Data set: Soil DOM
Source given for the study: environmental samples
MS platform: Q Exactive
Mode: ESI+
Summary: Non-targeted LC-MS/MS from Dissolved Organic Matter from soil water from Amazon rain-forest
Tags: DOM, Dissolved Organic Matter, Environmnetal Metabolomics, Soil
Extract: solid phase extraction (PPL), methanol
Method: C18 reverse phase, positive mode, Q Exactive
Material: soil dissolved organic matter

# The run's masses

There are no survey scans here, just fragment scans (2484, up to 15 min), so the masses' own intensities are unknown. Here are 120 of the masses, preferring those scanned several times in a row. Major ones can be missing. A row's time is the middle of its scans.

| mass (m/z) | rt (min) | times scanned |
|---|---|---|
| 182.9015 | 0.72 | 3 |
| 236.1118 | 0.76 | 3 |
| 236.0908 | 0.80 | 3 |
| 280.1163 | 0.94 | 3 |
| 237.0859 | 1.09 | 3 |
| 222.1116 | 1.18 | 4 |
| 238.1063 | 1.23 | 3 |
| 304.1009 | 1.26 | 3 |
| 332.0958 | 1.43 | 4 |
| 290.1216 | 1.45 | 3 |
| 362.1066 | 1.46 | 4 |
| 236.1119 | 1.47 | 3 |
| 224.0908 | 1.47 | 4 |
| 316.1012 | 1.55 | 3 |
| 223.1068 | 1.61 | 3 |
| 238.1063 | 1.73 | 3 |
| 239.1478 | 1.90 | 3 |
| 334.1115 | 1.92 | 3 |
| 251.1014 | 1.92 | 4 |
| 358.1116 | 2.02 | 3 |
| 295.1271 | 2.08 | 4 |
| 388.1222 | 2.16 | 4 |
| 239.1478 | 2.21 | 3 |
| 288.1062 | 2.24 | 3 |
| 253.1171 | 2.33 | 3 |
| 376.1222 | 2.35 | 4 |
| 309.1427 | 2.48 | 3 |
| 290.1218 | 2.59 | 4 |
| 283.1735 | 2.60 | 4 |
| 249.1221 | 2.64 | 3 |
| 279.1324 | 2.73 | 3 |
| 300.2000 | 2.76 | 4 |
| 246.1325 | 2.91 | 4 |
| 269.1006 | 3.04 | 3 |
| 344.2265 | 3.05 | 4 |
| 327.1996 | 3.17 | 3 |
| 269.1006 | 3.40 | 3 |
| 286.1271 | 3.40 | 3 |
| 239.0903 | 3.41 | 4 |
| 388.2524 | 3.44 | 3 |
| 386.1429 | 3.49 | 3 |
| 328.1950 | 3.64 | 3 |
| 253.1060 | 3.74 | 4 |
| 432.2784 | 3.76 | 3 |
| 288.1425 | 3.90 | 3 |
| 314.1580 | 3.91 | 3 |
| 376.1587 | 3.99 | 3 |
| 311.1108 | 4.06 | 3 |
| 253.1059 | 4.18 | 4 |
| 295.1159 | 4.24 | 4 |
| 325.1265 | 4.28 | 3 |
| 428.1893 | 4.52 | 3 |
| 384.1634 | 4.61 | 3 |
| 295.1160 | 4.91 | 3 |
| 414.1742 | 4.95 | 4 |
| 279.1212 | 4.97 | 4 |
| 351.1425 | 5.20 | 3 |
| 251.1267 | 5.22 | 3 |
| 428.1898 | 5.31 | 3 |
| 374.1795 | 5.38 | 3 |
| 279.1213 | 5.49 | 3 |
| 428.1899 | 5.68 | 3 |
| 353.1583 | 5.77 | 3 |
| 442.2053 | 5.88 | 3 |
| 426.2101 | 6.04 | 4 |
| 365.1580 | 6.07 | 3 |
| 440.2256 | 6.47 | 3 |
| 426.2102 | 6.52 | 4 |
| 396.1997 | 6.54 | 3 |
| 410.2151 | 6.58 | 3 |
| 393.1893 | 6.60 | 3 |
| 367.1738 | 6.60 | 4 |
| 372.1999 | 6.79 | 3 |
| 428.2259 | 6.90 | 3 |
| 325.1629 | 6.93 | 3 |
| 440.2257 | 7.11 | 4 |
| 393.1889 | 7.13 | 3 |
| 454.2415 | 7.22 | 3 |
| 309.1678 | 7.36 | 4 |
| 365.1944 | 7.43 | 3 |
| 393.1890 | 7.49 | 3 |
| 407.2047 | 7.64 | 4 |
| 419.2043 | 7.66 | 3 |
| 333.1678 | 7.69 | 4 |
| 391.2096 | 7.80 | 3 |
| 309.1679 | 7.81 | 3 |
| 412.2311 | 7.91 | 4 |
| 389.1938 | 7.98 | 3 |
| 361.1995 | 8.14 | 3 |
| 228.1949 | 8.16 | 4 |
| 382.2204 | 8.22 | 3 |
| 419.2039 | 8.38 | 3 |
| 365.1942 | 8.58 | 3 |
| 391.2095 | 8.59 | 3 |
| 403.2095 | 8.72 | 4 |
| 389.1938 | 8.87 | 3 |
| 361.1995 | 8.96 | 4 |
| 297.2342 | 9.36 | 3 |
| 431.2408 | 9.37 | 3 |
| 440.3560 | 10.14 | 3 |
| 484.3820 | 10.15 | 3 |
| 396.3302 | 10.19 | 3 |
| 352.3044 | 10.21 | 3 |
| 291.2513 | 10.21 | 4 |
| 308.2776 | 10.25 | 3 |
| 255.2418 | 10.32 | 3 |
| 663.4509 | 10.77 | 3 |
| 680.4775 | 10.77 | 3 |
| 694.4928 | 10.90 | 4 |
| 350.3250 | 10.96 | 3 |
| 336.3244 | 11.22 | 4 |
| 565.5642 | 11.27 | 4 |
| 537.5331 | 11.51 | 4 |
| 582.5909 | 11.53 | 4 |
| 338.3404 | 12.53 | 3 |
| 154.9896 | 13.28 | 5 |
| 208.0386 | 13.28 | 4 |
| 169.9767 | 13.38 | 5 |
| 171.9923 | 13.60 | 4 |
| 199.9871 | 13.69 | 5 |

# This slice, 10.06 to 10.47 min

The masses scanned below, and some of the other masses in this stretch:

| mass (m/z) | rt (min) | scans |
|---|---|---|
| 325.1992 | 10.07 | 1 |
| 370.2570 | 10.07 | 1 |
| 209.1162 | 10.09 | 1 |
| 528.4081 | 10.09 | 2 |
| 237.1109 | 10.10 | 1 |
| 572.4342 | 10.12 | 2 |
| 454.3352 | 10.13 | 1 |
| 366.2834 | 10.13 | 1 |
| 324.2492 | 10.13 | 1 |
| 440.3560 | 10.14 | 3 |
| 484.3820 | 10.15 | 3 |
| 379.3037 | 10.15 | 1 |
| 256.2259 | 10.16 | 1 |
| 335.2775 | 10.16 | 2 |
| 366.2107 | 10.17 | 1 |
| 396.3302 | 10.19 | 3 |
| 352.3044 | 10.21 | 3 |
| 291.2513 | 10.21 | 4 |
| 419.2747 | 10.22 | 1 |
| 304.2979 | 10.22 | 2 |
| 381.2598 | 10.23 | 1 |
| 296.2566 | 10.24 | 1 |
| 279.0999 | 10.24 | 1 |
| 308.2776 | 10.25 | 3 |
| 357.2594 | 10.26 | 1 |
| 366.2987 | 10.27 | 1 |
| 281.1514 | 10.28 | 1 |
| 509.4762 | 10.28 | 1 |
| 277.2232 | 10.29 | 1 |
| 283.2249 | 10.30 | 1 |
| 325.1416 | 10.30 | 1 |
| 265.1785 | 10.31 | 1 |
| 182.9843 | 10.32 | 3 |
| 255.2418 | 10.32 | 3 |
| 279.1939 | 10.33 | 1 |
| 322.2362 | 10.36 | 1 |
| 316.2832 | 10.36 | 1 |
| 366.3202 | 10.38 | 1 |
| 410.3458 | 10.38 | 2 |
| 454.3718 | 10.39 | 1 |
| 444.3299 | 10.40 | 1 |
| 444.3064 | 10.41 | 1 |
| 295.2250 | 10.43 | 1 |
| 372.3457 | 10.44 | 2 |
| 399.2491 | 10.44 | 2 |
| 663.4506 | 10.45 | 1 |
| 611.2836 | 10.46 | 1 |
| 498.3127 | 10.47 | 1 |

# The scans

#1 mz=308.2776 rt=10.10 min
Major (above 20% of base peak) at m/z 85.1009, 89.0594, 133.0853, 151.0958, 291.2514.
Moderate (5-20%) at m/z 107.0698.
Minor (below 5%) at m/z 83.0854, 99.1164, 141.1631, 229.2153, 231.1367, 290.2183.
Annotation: [M+NH4]+ of C16H34O4; a weak lead is 2-[2-(2-decoxyethoxy)ethoxy]ethanol, CCCCCCCCCCOCCOCCOCCO or something close to it. Estimated probability 0.56. Class: Organooxygen compounds.
Fragment ions:
  85.1009 C6H13+
  107.0698 C4H11O3+
  151.0958 C6H15O4+
  291.2514 C16H35O4+ (NH3 lost)

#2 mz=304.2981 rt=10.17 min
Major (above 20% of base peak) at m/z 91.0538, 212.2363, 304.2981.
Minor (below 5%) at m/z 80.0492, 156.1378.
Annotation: Ion formula C21H38N+; adduct and structure open. Estimated probability 1.00. Class: Benzene and substituted derivatives.
Fragment ions:
  91.0538 C7H7+
  212.2363 C14H30N+ (C7H8 lost)
  304.2981 C21H38N+ precursor

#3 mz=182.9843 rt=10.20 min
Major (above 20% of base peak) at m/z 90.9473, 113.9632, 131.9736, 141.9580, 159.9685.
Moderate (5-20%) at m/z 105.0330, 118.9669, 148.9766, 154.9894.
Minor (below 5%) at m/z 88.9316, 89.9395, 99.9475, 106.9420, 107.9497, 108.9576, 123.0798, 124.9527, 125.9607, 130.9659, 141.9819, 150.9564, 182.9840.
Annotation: Likely inorganic or metal-containing ion. Estimated probability 0.80.

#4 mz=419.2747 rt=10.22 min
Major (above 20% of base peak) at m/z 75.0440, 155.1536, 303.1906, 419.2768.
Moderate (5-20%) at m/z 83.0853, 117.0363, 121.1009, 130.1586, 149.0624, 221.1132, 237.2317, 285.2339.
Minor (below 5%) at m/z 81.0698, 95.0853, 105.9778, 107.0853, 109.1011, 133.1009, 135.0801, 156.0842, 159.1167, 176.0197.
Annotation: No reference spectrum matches. Formula: undetermined. Small ions: 159.1167 C12H15+, 155.1536 C9H19N2+, 135.0801 C9H11O+, 133.1009 C10H13+, 130.1586 C8H20N+, 121.1009 C9H13+, 109.1011 C8H13+, 107.0853 C8H11+, 95.0853 C7H11+, 83.0853 C6H11+, 81.0698 C6H9+, 75.0440 C3H7O2+.

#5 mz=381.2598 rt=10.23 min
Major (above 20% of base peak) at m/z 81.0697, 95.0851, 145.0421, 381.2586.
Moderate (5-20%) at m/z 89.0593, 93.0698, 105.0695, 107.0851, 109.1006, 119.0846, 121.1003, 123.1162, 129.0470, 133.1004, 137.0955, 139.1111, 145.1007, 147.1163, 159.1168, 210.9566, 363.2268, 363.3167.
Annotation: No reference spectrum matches. Formula: undetermined. Small ions: 147.1163 C11H15+, 145.1007 C11H13+, 139.1111 C9H15O+, 137.0955 C9H13O+, 133.1004 C10H13+, 123.1162 C9H15+, 121.1003 C9H13+, 119.0846 C9H11+, 109.1006 C8H13+, 107.0851 C8H11+, 105.0695 C8H9+, 95.0851 C7H11+, 93.0698 C7H9+, 89.0593 C4H9O2+, 81.0697 C6H9+. Commonly read as 89.0593 (polyethylene glycol unit), though other structures fit.

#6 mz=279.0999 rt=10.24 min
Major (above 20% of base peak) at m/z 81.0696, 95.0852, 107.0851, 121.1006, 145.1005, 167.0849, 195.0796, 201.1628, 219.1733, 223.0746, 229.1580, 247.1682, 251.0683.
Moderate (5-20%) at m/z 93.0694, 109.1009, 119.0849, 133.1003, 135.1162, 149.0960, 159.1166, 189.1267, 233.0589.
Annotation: C18H15O3+; most likely C18H14O3 as [M+H]+. No structure assigned.

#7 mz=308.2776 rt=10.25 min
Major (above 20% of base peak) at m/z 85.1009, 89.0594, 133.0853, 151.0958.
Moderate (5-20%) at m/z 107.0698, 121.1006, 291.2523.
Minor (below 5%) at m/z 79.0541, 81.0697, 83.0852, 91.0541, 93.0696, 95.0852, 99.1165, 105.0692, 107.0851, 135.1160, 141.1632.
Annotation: [M+NH4]+ of C16H34O4; a weak lead is 2-[2-(2-decoxyethoxy)ethoxy]ethanol, CCCCCCCCCCOCCOCCOCCO or something close to it. Estimated probability 0.56. Class: Organooxygen compounds.
Fragment ions:
  85.1009 C6H13+
  107.0698 C4H11O3+
  121.1006 C9H13+
  151.0958 C6H15O4+
  291.2523 C16H35O4+ (NH3 lost)

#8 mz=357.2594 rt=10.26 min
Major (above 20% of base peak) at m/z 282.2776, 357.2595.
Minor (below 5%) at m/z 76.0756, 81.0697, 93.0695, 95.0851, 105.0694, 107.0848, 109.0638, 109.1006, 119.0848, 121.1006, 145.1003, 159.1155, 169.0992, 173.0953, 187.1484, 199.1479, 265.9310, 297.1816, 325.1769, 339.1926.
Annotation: Ion formula C18H38NaO5+; adduct and structure open. This ion alone may not settle the call.

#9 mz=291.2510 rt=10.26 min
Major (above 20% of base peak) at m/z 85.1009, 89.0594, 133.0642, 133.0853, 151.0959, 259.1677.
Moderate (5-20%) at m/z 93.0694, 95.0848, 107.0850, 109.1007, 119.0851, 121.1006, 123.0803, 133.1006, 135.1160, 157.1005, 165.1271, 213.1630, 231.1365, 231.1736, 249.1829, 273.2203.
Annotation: Appears at about the same time as scan 1, and together they fit one molecule, C16H34O4, as [M+NH4]+ there and [M+H]+ here. So this ion is probably C16H35O4+.
Fragment ions:
  85.1009 C6H13+
  93.0694 C7H9+
  95.0848 C7H11+
  107.0850 C8H11+
  109.1007 C8H13+
  119.0851 C9H11+
  121.1006 C9H13+
  123.0803 C8H11O+
  133.1006 C10H13+
  135.1160 C10H15+
  151.0959 C6H15O4+

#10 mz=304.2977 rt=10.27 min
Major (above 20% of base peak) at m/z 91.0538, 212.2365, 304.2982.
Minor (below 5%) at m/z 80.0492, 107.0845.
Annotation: Best ion formula, uncertain: C21H38N+. Estimated probability 0.89. Class: Benzene and substituted derivatives.
Fragment ions:
  80.0492 C5H6N+
  91.0538 C7H7+
  212.2365 C14H30N+ (C7H8 lost)
  304.2982 C21H38N+ precursor

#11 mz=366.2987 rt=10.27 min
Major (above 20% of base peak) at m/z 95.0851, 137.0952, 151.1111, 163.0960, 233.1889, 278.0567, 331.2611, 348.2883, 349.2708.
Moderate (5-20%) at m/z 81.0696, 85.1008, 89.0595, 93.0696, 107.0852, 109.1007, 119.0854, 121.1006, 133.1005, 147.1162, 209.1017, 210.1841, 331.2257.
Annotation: Ion formula C22H40NO3+; adduct and structure open. Estimated probability 0.99.
Fragment ions:
  81.0696 C6H9+
  85.1008 C6H13+
  93.0696 C7H9+
  95.0851 C7H11+
  107.0852 C8H11+
  109.1007 C8H13+
  119.0854 C9H11+
  121.1006 C9H13+
  133.1005 C10H13+
  137.0952 C9H13O+
  147.1162 C11H15+
  151.1111 C10H15O+
  210.1841 C13H24NO+
  233.1889 C16H25O+
  331.2611 C22H35O2+ (H2O + NH3 lost)
  348.2883 C22H38NO2+ (H2O lost)

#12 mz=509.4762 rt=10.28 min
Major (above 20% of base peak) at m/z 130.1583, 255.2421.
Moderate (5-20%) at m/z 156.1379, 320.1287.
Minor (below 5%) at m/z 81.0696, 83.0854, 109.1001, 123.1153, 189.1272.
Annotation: Ion formula C30H61N4O2+; adduct and structure open. Estimated probability 0.98.
Fragment ions:
  130.1583 C8H20N+
  156.1379 C9H18NO+
  255.2421 C15H31N2O+

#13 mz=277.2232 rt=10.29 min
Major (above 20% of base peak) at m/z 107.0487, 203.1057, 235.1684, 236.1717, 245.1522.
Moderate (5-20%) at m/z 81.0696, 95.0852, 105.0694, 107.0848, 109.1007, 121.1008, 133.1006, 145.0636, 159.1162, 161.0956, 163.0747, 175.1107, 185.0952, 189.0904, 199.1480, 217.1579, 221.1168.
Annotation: Best ion formula, uncertain: C15H30N2NaO+. This ion alone may not settle the call. Some main peaks are unassigned, so the spectrum may be mixed.

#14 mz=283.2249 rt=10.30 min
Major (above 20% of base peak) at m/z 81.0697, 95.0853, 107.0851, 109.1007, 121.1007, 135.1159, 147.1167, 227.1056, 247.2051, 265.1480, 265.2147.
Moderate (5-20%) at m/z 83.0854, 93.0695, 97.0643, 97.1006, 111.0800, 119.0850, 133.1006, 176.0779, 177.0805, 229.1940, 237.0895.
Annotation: Ion formula C17H31O3+; adduct and structure open. Estimated probability 0.99.
Fragment ions:
  81.0697 C6H9+
  83.0854 C6H11+
  93.0695 C7H9+
  95.0853 C7H11+
  97.0643 C6H9O+
  97.1006 C7H13+
  107.0851 C8H11+
  109.1007 C8H13+
  111.0800 C7H11O+
  119.0850 C9H11+
  121.1007 C9H13+
  133.1006 C10H13+
  135.1159 C10H15+
  147.1167 C11H15+
  229.1940 C17H25+ (3 H2O lost)
  247.2051 C17H27O+ (2 H2O lost)
  265.2147 C17H29O2+ (H2O lost)

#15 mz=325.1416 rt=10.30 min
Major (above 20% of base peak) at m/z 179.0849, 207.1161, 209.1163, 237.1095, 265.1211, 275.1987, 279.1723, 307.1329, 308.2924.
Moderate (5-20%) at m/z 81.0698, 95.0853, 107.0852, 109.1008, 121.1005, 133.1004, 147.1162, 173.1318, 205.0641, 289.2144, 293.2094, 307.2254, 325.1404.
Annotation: C20H21O4+; most likely C20H20O4 as [M+H]+. No structure assigned. Estimated probability 0.89.
Fragment ions:
  81.0698 C6H9+
  95.0853 C7H11+
  107.0852 C8H11+
  109.1008 C8H13+
  121.1005 C9H13+
  133.1004 C10H13+
  147.1162 C11H15+
  173.1318 C13H17+
  179.0849 C14H11+
  205.0641 C15H9O+
  207.1161 C16H15+
  209.1163 C12H17O3+
  265.1211 C18H17O2+ (C2H4O2 lost)
  325.1404 C20H21O4+ precursor

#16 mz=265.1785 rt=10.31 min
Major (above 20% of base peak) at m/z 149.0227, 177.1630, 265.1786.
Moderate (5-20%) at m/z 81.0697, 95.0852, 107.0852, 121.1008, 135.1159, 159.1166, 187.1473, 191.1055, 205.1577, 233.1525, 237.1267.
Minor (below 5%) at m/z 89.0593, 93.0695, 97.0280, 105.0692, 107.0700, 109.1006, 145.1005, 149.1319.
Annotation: Ion formula C16H25O3+; adduct and structure open. Estimated probability 0.99.
Fragment ions:
  81.0697 C6H9+
  93.0695 C7H9+
  95.0852 C7H11+
  97.0280 C5H5O2+
  105.0692 C8H9+
  107.0700 C4H11O3+
  107.0852 C8H11+
  109.1006 C8H13+
  121.1008 C9H13+
  135.1159 C10H15+
  145.1005 C11H13+
  149.1319 C11H17+
  159.1166 C12H15+
  177.1630 C13H21+ (C3H4O3 lost)
  187.1473 C14H19+ (C2H6O3 lost)
  191.1055 C12H15O2+ (C4H10O lost)
  205.1577 C14H21O+ (C2H4O2 lost)
  233.1525 C15H21O2+ (CH4O lost)
  265.1786 C16H25O3+ precursor

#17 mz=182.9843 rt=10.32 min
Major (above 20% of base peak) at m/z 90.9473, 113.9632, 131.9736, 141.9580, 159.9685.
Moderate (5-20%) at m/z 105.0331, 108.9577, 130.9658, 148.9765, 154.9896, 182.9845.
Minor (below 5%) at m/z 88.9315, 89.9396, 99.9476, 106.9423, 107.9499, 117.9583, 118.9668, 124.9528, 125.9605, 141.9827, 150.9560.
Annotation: Reads as iron adduct ion (FeC5H7N2O2+). Estimated probability 0.91.

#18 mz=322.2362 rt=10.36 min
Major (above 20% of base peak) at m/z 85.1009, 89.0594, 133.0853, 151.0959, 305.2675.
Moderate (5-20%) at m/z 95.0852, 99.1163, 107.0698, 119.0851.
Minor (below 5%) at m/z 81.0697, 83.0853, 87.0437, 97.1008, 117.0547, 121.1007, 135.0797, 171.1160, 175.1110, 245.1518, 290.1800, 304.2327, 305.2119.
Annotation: Best ion formula, uncertain: C19H32NO3+. Estimated probability 0.61.
Fragment ions:
  85.1009 C6H13+
  95.0852 C7H11+
  99.1163 C7H15+
  107.0698 C4H11O3+
  119.0851 C9H11+

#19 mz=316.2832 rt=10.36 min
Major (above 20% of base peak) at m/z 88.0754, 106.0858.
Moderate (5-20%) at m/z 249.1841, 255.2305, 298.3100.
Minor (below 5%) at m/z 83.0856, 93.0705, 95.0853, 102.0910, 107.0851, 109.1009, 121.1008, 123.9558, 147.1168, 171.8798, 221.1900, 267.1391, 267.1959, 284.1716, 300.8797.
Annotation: Likely N,N-bis(2-hydroxyethyl)tetradecanamide, CCCCCCCCCCCCCC(=O)N(CCO)CCO or a close isomer (C18H37NO3, [M+H]+). Estimated probability 0.72. Class: Fatty Acyls.
Fragment ions:
  88.0754 C4H10NO+
  106.0858 C4H12NO2+
  255.2305 C16H31O2+ (C2H7NO lost)

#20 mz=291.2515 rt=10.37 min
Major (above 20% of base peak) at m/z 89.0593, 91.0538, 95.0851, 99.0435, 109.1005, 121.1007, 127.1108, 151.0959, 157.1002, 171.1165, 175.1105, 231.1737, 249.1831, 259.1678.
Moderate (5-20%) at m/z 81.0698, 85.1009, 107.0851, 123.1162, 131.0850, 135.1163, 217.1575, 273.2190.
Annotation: This mass peaks at the same time as that of scan 1, and together they fit one molecule, C16H34O4, as [M+NH4]+ there and [M+H]+ here. So this ion is probably C16H35O4+.

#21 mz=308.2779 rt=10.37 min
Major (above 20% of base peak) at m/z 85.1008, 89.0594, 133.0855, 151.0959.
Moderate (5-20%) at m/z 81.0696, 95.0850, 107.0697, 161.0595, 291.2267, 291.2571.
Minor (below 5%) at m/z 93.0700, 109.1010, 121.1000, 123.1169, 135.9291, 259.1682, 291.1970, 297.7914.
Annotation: [M+NH4]+ of C16H34O4; a weak lead is 2-[2-(2-decoxyethoxy)ethoxy]ethanol, CCCCCCCCCCOCCOCCOCCO or something close to it. Estimated probability 0.55. Class: Organooxygen compounds.
Fragment ions:
  81.0696 C6H9+
  85.1008 C6H13+
  95.0850 C7H11+
  107.0697 C4H11O3+
  109.1010 C8H13+
  151.0959 C6H15O4+

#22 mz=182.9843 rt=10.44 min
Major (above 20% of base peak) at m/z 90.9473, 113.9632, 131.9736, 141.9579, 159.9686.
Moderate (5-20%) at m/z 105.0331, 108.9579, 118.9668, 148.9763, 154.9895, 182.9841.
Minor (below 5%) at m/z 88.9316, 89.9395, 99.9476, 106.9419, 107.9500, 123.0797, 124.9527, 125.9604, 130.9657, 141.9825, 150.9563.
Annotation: Likely inorganic or metal-containing ion. Estimated probability 0.80.

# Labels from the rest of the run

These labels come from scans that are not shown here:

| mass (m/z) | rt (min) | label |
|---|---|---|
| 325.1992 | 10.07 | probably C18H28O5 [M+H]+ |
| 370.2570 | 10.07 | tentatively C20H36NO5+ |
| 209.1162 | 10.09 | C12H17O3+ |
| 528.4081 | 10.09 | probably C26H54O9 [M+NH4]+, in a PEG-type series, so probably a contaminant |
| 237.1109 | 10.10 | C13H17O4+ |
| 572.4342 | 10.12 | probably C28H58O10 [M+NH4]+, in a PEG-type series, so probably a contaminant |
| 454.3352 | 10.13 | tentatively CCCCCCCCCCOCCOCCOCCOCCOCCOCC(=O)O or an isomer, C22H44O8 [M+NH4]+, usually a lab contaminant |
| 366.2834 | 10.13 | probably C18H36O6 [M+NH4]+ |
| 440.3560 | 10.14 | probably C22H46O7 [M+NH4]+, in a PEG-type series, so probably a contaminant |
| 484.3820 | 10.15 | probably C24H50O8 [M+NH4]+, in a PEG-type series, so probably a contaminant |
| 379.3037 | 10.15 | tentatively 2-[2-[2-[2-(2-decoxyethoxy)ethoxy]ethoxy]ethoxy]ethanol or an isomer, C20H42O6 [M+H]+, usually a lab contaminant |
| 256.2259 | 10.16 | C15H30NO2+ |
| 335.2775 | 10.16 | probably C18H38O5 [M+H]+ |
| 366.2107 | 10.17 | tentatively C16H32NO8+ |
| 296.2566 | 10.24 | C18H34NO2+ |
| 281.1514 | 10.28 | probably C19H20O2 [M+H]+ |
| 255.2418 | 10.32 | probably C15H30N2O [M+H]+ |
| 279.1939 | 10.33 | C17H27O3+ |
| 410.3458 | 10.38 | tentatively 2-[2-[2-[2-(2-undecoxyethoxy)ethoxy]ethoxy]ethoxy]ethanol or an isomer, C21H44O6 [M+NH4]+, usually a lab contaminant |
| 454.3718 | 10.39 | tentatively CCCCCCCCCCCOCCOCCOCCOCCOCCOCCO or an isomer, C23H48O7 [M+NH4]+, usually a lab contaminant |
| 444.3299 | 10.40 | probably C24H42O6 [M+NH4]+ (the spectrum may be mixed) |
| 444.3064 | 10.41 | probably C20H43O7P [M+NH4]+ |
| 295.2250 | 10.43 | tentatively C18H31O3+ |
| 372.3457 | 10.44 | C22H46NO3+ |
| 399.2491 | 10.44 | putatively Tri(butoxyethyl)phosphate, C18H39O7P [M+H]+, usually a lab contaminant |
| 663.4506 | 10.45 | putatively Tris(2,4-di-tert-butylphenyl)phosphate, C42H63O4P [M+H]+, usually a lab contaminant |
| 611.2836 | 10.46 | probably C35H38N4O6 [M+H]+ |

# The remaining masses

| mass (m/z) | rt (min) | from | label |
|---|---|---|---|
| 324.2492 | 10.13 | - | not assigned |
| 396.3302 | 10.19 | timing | probably [M+NH4]+ of the molecule that gives 379.3037 (C20H42O6), usually a lab contaminant |
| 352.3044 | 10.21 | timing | probably [M+NH4]+ of the molecule that gives 335.2775 (C18H38O5) |
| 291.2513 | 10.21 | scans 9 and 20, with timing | probably [M+H]+ of the molecule that gives 308.2776 (tentatively 2-[2-(2-decoxyethoxy)ethoxy]ethanol or an isomer), usually a lab contaminant |
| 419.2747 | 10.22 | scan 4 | not assigned |
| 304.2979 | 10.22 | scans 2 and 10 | C21H38N+ |
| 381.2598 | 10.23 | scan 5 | not assigned |
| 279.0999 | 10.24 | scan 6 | probably C18H14O3 [M+H]+ |
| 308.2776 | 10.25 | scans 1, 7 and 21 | tentatively 2-[2-(2-decoxyethoxy)ethoxy]ethanol or an isomer, C16H34O4 [M+NH4]+, usually a lab contaminant |
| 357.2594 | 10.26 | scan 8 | probably C18H38NaO5+ |
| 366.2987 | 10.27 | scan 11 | C22H40NO3+ |
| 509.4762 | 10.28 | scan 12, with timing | probably [2M+H]+ of the molecule that gives 255.2418 (C15H30N2O) |
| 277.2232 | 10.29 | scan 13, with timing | probably [M+Na]+ of the molecule that gives 255.2418 (C15H30N2O) |
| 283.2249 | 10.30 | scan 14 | C17H31O3+ |
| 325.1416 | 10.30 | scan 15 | probably C20H20O4 [M+H]+ |
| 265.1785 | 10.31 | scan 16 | C16H25O3+ |
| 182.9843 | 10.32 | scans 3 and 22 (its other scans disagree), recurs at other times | probably an inorganic or metal-containing ion (perhaps background, or a peak's tail) |
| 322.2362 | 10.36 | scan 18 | tentatively C19H32NO3+ |
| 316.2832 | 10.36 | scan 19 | likely N,N-bis(2-hydroxyethyl)tetradecanamide or an isomer, C18H37NO3 [M+H]+, usually a lab contaminant |
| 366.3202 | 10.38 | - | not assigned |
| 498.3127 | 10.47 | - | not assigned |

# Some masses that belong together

- At 10.15 min, 2 masses probably come from one molecule, tentatively 2-[2-[2-[2-(2-decoxyethoxy)ethoxy]ethoxy]ethoxy]ethanol or an isomer (C20H42O6), usually a lab contaminant: 379.3037 [M+H]+ and 396.3302 [M+NH4]+.
- At 10.16 min, 2 masses probably come from one molecule, C18H38O5: 335.2775 [M+H]+ and 352.3044 [M+NH4]+.
- At 10.25 min, 2 masses probably come from one molecule, tentatively 2-[2-(2-decoxyethoxy)ethoxy]ethanol or an isomer (C16H34O4), usually a lab contaminant: 308.2776 [M+NH4]+ and 291.2513 [M+H]+.
- At 10.32 min, 3 masses probably come from one molecule, C15H30N2O: 255.2418 [M+H]+, 277.2232 [M+Na]+ and 509.4762 [2M+H]+.